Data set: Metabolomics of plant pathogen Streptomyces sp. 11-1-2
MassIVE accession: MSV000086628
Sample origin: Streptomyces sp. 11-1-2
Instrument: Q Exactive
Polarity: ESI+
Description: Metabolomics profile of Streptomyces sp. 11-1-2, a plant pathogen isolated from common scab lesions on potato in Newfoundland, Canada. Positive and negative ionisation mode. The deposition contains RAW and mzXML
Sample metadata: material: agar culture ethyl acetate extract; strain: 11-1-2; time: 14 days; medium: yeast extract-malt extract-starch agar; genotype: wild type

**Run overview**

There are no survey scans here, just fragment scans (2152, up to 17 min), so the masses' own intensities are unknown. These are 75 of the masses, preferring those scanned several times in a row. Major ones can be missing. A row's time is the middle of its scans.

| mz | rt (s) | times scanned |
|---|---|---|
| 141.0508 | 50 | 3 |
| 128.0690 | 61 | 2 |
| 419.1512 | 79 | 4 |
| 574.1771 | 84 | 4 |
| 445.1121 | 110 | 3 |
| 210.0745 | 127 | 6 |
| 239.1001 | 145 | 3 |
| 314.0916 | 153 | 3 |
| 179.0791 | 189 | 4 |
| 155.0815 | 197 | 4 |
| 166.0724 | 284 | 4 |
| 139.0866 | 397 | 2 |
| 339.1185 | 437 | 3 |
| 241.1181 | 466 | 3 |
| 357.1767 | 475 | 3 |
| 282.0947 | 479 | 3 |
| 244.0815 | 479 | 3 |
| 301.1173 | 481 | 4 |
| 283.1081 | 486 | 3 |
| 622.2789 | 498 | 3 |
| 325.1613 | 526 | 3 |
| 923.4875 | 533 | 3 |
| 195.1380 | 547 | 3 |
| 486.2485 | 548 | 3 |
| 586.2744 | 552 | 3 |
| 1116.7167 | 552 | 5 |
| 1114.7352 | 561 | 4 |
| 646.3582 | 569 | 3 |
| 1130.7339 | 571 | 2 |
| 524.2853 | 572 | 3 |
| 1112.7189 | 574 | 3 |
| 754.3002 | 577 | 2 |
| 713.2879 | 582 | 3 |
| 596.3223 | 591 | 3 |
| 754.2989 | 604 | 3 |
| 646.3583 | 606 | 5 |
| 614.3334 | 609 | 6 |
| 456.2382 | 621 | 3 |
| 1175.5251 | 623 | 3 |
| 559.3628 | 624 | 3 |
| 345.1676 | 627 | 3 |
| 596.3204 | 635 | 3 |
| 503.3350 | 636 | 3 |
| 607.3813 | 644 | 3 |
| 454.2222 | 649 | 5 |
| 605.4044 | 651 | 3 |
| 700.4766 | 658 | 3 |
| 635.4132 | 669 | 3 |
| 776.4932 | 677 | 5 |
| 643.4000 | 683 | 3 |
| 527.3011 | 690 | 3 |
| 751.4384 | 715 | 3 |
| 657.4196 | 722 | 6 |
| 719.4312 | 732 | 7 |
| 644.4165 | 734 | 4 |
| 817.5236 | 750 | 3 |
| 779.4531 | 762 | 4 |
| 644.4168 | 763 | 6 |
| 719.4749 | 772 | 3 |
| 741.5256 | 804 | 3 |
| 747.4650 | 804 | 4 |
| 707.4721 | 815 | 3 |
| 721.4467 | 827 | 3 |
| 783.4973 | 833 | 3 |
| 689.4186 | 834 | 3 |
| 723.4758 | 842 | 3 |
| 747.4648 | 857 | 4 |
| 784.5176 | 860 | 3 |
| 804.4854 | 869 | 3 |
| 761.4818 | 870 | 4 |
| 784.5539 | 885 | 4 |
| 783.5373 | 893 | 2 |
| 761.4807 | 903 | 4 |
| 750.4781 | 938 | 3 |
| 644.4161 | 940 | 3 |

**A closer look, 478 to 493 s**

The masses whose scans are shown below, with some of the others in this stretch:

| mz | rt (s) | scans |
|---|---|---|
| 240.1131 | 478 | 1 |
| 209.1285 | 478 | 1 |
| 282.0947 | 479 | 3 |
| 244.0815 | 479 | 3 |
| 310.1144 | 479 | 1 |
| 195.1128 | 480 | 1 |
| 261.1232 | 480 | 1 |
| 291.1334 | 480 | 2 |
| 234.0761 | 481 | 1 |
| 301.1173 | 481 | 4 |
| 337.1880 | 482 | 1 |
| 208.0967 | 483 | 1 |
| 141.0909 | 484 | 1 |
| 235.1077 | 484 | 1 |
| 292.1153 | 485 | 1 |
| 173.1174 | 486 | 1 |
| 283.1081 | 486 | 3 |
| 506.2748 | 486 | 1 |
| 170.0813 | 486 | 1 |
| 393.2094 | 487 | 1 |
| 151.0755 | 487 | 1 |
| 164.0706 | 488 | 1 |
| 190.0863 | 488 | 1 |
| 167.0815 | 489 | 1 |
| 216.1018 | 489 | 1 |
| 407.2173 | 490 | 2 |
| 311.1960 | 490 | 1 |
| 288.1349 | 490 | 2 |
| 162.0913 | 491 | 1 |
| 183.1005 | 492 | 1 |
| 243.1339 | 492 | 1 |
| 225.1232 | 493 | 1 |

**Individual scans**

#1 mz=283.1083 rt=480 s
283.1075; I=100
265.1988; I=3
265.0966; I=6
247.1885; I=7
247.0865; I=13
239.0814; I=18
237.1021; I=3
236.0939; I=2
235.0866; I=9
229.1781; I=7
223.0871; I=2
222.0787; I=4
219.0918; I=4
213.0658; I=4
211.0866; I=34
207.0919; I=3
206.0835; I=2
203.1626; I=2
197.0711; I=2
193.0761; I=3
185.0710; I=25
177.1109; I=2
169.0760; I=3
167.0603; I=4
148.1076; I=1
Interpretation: Ion C16H15N2O3+, likely [M+H]+ of C16H14N2O3; structure open.
Assigned peaks:
283.1075 C16H15N2O3+ precursor
265.0966 C16H13N2O2+ (loss of H2O)
247.0865 C16H11N2O+ (loss of 2 H2O)
239.0814 C14H11N2O2+ (loss of C2H4O)
237.1021 C15H13N2O+ (loss of CH2O2)
235.0866 C15H11N2O+ (loss of CH4O2)
223.0871 C14H11N2O+ (loss of C2H4O2)
222.0787 C14H10N2O+•
219.0918 C15H11N2+ (loss of CH2O2 + H2O)
213.0658 C12H9N2O2+ (loss of C4H6O)
211.0866 C13H11N2O+ (loss of C3H4O2)
207.0919 C14H11N2+ (loss of C2H4O3)
197.0711 C12H9N2O+ (loss of C4H6O2)
193.0761 C13H9N2+ (loss of C3H6O3)
185.0710 C11H9N2O+ (loss of C5H6O2)
169.0760 C11H9N2+ (loss of C5H6O3)
167.0603 C11H7N2+ (loss of C5H8O3)

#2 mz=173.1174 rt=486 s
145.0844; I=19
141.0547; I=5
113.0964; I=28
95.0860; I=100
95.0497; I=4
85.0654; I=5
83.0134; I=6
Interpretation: Ion formula C9H17O3+; adduct and structure open.
Assigned peaks:
113.0964 C7H13O+ (loss of C2H4O2)
95.0860 C7H11+ (loss of C2H6O3)
95.0497 C6H7O+
85.0654 C5H9O+ (loss of C4H8O2)
83.0134 C4H3O2+

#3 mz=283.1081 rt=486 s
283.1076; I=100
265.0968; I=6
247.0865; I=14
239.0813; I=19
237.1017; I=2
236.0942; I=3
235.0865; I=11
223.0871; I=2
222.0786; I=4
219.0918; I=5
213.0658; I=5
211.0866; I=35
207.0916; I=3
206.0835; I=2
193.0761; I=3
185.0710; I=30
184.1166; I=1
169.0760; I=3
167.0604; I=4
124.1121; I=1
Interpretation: Ion formula C16H15N2O3+; adduct and structure open.
Assigned peaks:
283.1076 C16H15N2O3+ precursor
265.0968 C16H13N2O2+ (loss of H2O)
247.0865 C16H11N2O+ (loss of 2 H2O)
239.0813 C14H11N2O2+ (loss of C2H4O)
237.1017 C15H13N2O+ (loss of CH2O2)
235.0865 C15H11N2O+ (loss of CH4O2)
223.0871 C14H11N2O+ (loss of C2H4O2)
222.0786 C14H10N2O+•
219.0918 C15H11N2+ (loss of CH2O2 + H2O)
213.0658 C12H9N2O2+ (loss of C4H6O)
211.0866 C13H11N2O+ (loss of C3H4O2)
207.0916 C14H11N2+ (loss of C2H4O3)
193.0761 C13H9N2+ (loss of C3H6O3)
185.0710 C11H9N2O+ (loss of C5H6O2)
169.0760 C11H9N2+ (loss of C5H6O3)
167.0604 C11H7N2+ (loss of C5H8O3)

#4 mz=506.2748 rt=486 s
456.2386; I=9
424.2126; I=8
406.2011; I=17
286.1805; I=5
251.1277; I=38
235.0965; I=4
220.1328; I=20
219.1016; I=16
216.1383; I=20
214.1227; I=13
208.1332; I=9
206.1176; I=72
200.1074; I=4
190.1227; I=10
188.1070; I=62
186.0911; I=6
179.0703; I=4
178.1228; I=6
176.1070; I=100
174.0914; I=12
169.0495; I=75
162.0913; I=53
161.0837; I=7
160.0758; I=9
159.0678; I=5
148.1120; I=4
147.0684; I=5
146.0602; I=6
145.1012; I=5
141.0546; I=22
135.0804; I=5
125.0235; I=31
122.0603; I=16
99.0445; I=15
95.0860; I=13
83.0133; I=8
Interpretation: Ion C27H40NO8+, likely [M+H]+ of C27H39NO8; structure open.
Assigned peaks:
456.2386 C26H34NO6+
424.2126 C25H30NO5+
406.2011 C25H28NO4+
286.1805 C18H24NO2+
251.1277 C14H19O4+
235.0965 C13H15O4+
220.1328 C13H18NO2+
219.1016 C13H15O3+
216.1383 C14H18NO+
214.1227 C14H16NO+
208.1332 C12H18NO2+
206.1176 C12H16NO2+
190.1227 C12H16NO+
188.1070 C12H14NO+
186.0911 C12H12NO+
179.0703 C10H11O3+
178.1228 C11H16NO+
176.1070 C11H14NO+
174.0914 C11H12NO+
169.0495 C8H9O4+
162.0913 C10H12NO+
160.0758 C10H10NO+
148.1120 C10H14N+
146.0602 C9H8NO+
145.1012 C11H13+
141.0546 C7H9O3+
135.0804 C9H11O+
125.0235 C6H5O3+
122.0603 C7H8NO+
99.0445 C5H7O2+
95.0860 C7H11+
83.0133 C4H3O2+

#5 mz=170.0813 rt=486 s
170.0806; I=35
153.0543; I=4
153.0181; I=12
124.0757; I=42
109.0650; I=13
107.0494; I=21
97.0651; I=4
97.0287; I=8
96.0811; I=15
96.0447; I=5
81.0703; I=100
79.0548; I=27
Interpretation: Ion formula C8H12NO3+; adduct and structure open.
Assigned peaks:
170.0806 C8H12NO3+ precursor
153.0543 C8H9O3+ (loss of NH3)
124.0757 C7H10NO+ (loss of CH2O2)
109.0650 C7H9O+ (loss of CH3NO2)
107.0494 C7H7O+ (loss of CH5NO2)
97.0287 C5H5O2+ (loss of C3H7NO)
96.0811 C6H10N+ (loss of C2H2O3)
96.0447 C5H6NO+ (loss of C3H6O2)
81.0703 C6H9+ (loss of C2H3NO3)
79.0548 C6H7+ (loss of C2H5NO3)

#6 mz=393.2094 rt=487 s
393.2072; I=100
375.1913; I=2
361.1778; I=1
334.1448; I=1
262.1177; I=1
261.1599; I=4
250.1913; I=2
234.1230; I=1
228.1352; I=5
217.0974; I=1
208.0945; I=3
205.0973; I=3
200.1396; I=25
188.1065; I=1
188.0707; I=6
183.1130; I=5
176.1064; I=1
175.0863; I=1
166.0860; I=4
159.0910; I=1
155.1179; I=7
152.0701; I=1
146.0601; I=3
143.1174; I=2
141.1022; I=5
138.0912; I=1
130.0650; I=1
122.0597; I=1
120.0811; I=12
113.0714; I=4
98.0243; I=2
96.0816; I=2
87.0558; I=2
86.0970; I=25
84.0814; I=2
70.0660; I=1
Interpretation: Formula candidates: C14H29N6O7+ 0.62. The first would be C14H28N6O7 as [M+H]+. If C14H29N6O7+: fragment formulas: 228.1352 C10H18N3O3+, 217.0974 C12H13N2O2+, 205.0973 C11H13N2O2+, 200.1396 C9H18N3O2+, 188.0707 C11H10NO2+, 183.1130 C9H15N2O2+, 176.1064 C11H14NO+, 175.0863 C10H11N2O+, 166.0860 C9H12NO2+, 159.0910 C10H11N2+, 155.1179 C8H15N2O+, 152.0701 C8H10NO2+, 146.0601 C9H8NO+, 143.1174 C7H15N2O+, 141.1022 C7H13N2O+, 138.0912 C8H12NO+, 130.0650 C9H8N+, 122.0597 C7H8NO+, 120.0811 C8H10N+, 113.0714 C5H9N2O+, 98.0243 C4H4NO2+, 96.0816 C6H10N+, 87.0558 C3H7N2O+, 86.0970 C5H12N+, 84.0814 C5H10N+, 70.0660 C4H8N+. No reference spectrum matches.

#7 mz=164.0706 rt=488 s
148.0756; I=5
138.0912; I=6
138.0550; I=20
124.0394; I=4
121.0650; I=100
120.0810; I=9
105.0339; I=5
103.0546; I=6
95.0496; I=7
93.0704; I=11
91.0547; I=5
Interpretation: Ion formula C9H10NO2+; adduct and structure open.
Assigned peaks:
138.0550 C7H8NO2+ (loss of C2H2)
121.0650 C8H9O+ (loss of HNCO)
120.0810 C8H10N+ (loss of CO2)
105.0339 C7H5O+ (loss of C2H5NO)
103.0546 C8H7+ (loss of CH3NO2)
95.0496 C6H7O+ (loss of C3H3NO)
93.0704 C7H9+ (loss of C2HNO2)
91.0547 C7H7+ (loss of C2H3NO2)

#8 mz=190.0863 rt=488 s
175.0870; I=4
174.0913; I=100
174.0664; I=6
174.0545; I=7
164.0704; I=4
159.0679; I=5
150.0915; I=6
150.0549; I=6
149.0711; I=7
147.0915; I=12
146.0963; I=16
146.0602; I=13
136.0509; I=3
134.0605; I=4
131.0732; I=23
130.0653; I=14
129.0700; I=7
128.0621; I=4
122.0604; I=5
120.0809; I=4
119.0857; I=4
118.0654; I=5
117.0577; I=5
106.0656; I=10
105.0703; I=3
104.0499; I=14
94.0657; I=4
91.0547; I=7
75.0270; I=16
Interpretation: Ion formula C11H12NO2+; adduct and structure open.

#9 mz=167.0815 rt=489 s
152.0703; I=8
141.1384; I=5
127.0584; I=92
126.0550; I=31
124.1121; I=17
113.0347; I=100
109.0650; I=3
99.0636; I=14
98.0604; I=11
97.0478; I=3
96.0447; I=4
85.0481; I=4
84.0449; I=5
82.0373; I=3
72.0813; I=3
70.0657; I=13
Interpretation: Ion formula probably C8H11N2O2+.
Assigned peaks:
126.0550 C6H8NO2+ (loss of C2H3N)
113.0347 C4H5N2O2+ (loss of C4H6)
98.0604 C5H8NO+ (loss of C3H3NO)
96.0447 C5H6NO+ (loss of C3H5NO)
84.0449 C4H6NO+ (loss of C4H5NO)
70.0657 C4H8N+ (loss of C4H3NO2)

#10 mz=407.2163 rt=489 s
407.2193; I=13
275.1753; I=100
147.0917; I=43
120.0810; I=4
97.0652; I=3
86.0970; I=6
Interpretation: Ion formula probably C21H31N2O6+.
Assigned peaks:
407.2193 C21H31N2O6+ precursor
275.1753 C16H23N2O2+ (loss of C5H8O4)
147.0917 C9H11N2+
86.0970 C5H12N+

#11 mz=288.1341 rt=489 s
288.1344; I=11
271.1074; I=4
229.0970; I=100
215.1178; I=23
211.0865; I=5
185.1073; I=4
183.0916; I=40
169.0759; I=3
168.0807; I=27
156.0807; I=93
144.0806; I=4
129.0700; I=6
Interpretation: Ion formula C15H18N3O3+; adduct and structure open.
Assigned peaks:
288.1344 C15H18N3O3+ precursor
271.1074 C15H15N2O3+ (loss of NH3)
229.0970 C13H13N2O2+ (loss of C2H5NO)
215.1178 C13H15N2O+ (loss of C2H3NO2)
211.0865 C13H11N2O+ (loss of C2H7NO2)
183.0916 C12H11N2+ (loss of C3H7NO3)
168.0807 C12H10N+ (loss of C3H8N2O3)
156.0807 C11H10N+ (loss of C4H8N2O3)
144.0806 C10H10N+ (loss of C5H8N2O3)
129.0700 C10H9+ (loss of C5H9N3O3)

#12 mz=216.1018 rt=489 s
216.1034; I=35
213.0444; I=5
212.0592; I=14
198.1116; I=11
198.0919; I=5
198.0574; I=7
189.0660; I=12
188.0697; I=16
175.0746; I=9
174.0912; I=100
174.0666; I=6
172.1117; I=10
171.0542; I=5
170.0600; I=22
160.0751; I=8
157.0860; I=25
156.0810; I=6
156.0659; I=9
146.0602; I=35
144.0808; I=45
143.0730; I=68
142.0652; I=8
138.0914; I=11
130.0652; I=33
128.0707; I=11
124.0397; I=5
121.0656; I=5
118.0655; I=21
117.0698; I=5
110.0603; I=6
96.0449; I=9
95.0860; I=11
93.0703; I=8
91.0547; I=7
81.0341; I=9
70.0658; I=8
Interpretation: Ion formula C13H14NO2+; adduct and structure open. Class: Indoles and derivatives.
Assigned peaks:
216.1034 C13H14NO2+ precursor
198.0919 C13H12NO+ (loss of H2O)
174.0912 C11H12NO+ (loss of C2H2O)
172.1117 C12H14N+ (loss of CO2)
170.0600 C11H8NO+ (loss of C2H6O)
160.0751 C10H10NO+ (loss of C3H4O)
156.0810 C11H10N+ (loss of C2H4O2)
146.0602 C9H8NO+ (loss of C4H6O)
144.0808 C10H10N+ (loss of C3H4O2)
143.0730 C10H9N+•
142.0652 C10H8N+ (loss of C3H6O2)
130.0652 C9H8N+ (loss of C4H6O2)
128.0707 C6H10NO2+ (loss of C7H4)
124.0397 C6H6NO2+ (loss of C7H8)
121.0656 C8H9O+ (loss of C5H5NO)
118.0655 C8H8N+ (loss of C5H6O2)
117.0698 C9H9+ (loss of C4H5NO2)
110.0603 C6H8NO+ (loss of C7H6O)
96.0449 C5H6NO+ (loss of C8H8O)
95.0860 C7H11+ (loss of C6H3NO2)
93.0703 C7H9+ (loss of C6H5NO2)
91.0547 C7H7+ (loss of C6H7NO2)
81.0341 C5H5O+ (loss of C8H9NO)
70.0658 C4H8N+ (loss of C9H6O2)

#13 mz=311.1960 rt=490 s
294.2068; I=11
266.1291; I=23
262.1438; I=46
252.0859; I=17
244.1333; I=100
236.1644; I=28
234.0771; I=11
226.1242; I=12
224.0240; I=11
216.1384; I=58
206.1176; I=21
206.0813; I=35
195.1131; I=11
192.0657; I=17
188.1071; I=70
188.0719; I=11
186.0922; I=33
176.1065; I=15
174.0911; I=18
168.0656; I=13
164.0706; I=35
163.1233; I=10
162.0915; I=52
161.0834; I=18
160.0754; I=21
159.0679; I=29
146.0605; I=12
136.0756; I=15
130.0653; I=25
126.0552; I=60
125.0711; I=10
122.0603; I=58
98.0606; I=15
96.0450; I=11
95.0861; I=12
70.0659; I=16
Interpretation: Losses from the precursor: C2H5NO2 to 236.1644. Formula candidates: C16H27N2O4+ 0.53. The first would be C16H26N2O4 as [M+H]+. If C16H27N2O4+: fragment formulas: 262.1438 C15H20NO3+, 244.1333 C15H18NO2+, 236.1644 C14H22NO2+, 216.1384 C14H18NO+, 206.1176 C12H16NO2+, 195.1131 C10H15N2O2+, 176.1065 C11H14NO+, 168.0656 C8H10NO3+, 164.0706 C9H10NO2+, 163.1233 C10H15N2+, 162.0915 C10H12NO+, 160.0754 C10H10NO+, 146.0605 C9H8NO+, 136.0756 C8H10NO+, 130.0653 C9H8N+, 126.0552 C6H8NO2+, 125.0711 C6H9N2O+, 122.0603 C7H8NO+, 98.0606 C5H8NO+, 96.0450 C5H6NO+, 95.0861 C7H11+, 70.0659 C4H8N+. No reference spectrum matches.

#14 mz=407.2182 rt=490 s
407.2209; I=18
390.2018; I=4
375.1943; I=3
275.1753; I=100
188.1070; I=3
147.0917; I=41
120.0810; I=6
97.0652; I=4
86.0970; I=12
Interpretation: Ion formula probably C21H31N2O6+.
Assigned peaks:
407.2209 C21H31N2O6+ precursor
275.1753 C16H23N2O2+ (loss of C5H8O4)
147.0917 C9H11N2+
120.0810 C8H10N+
86.0970 C5H12N+

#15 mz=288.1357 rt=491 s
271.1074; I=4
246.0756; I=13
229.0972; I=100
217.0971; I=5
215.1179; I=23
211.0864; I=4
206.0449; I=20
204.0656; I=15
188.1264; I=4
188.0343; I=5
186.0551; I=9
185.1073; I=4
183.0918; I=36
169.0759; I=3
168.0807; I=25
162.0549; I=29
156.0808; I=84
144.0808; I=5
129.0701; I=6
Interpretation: By mass alone: 156.0808 C11H10N+, 144.0808 C10H10N+, 129.0701 C10H9+. Formula: undetermined. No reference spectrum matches.

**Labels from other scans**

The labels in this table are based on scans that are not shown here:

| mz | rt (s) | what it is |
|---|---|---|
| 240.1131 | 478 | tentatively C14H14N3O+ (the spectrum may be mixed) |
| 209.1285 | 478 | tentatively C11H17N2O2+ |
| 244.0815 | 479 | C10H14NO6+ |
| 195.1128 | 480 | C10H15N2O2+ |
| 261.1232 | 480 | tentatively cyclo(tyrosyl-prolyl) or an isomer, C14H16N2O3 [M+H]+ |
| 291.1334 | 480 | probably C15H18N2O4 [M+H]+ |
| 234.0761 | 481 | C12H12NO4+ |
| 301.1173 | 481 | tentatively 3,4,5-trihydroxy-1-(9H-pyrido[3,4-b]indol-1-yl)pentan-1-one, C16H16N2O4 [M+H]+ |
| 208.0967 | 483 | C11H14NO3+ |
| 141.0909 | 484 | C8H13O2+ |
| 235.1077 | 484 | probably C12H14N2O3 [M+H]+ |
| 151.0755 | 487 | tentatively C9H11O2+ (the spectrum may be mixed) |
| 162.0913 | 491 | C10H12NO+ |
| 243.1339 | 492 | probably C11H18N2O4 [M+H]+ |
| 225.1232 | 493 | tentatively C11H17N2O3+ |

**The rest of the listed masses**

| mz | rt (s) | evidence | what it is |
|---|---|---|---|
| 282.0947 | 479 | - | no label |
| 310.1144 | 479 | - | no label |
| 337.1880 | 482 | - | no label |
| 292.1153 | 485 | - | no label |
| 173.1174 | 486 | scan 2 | C9H17O3+ |
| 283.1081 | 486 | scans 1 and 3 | probably C16H14N2O3 [M+H]+ |
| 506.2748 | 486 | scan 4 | probably C27H39NO8 [M+H]+ |
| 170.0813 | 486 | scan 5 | C8H12NO3+ |
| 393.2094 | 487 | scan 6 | no label |
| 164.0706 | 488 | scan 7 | C9H10NO2+ |
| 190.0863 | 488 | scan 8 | probably C11H12NO2+ |
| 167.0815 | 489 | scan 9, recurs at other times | tentatively C8H11N2O2+ (perhaps background, or a peak's tail) |
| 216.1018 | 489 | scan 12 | C13H14NO2+ |
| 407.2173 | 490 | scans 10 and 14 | tentatively C21H31N2O6+ |
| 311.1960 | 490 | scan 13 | no label |
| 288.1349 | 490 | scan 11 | C15H18N3O3+ |
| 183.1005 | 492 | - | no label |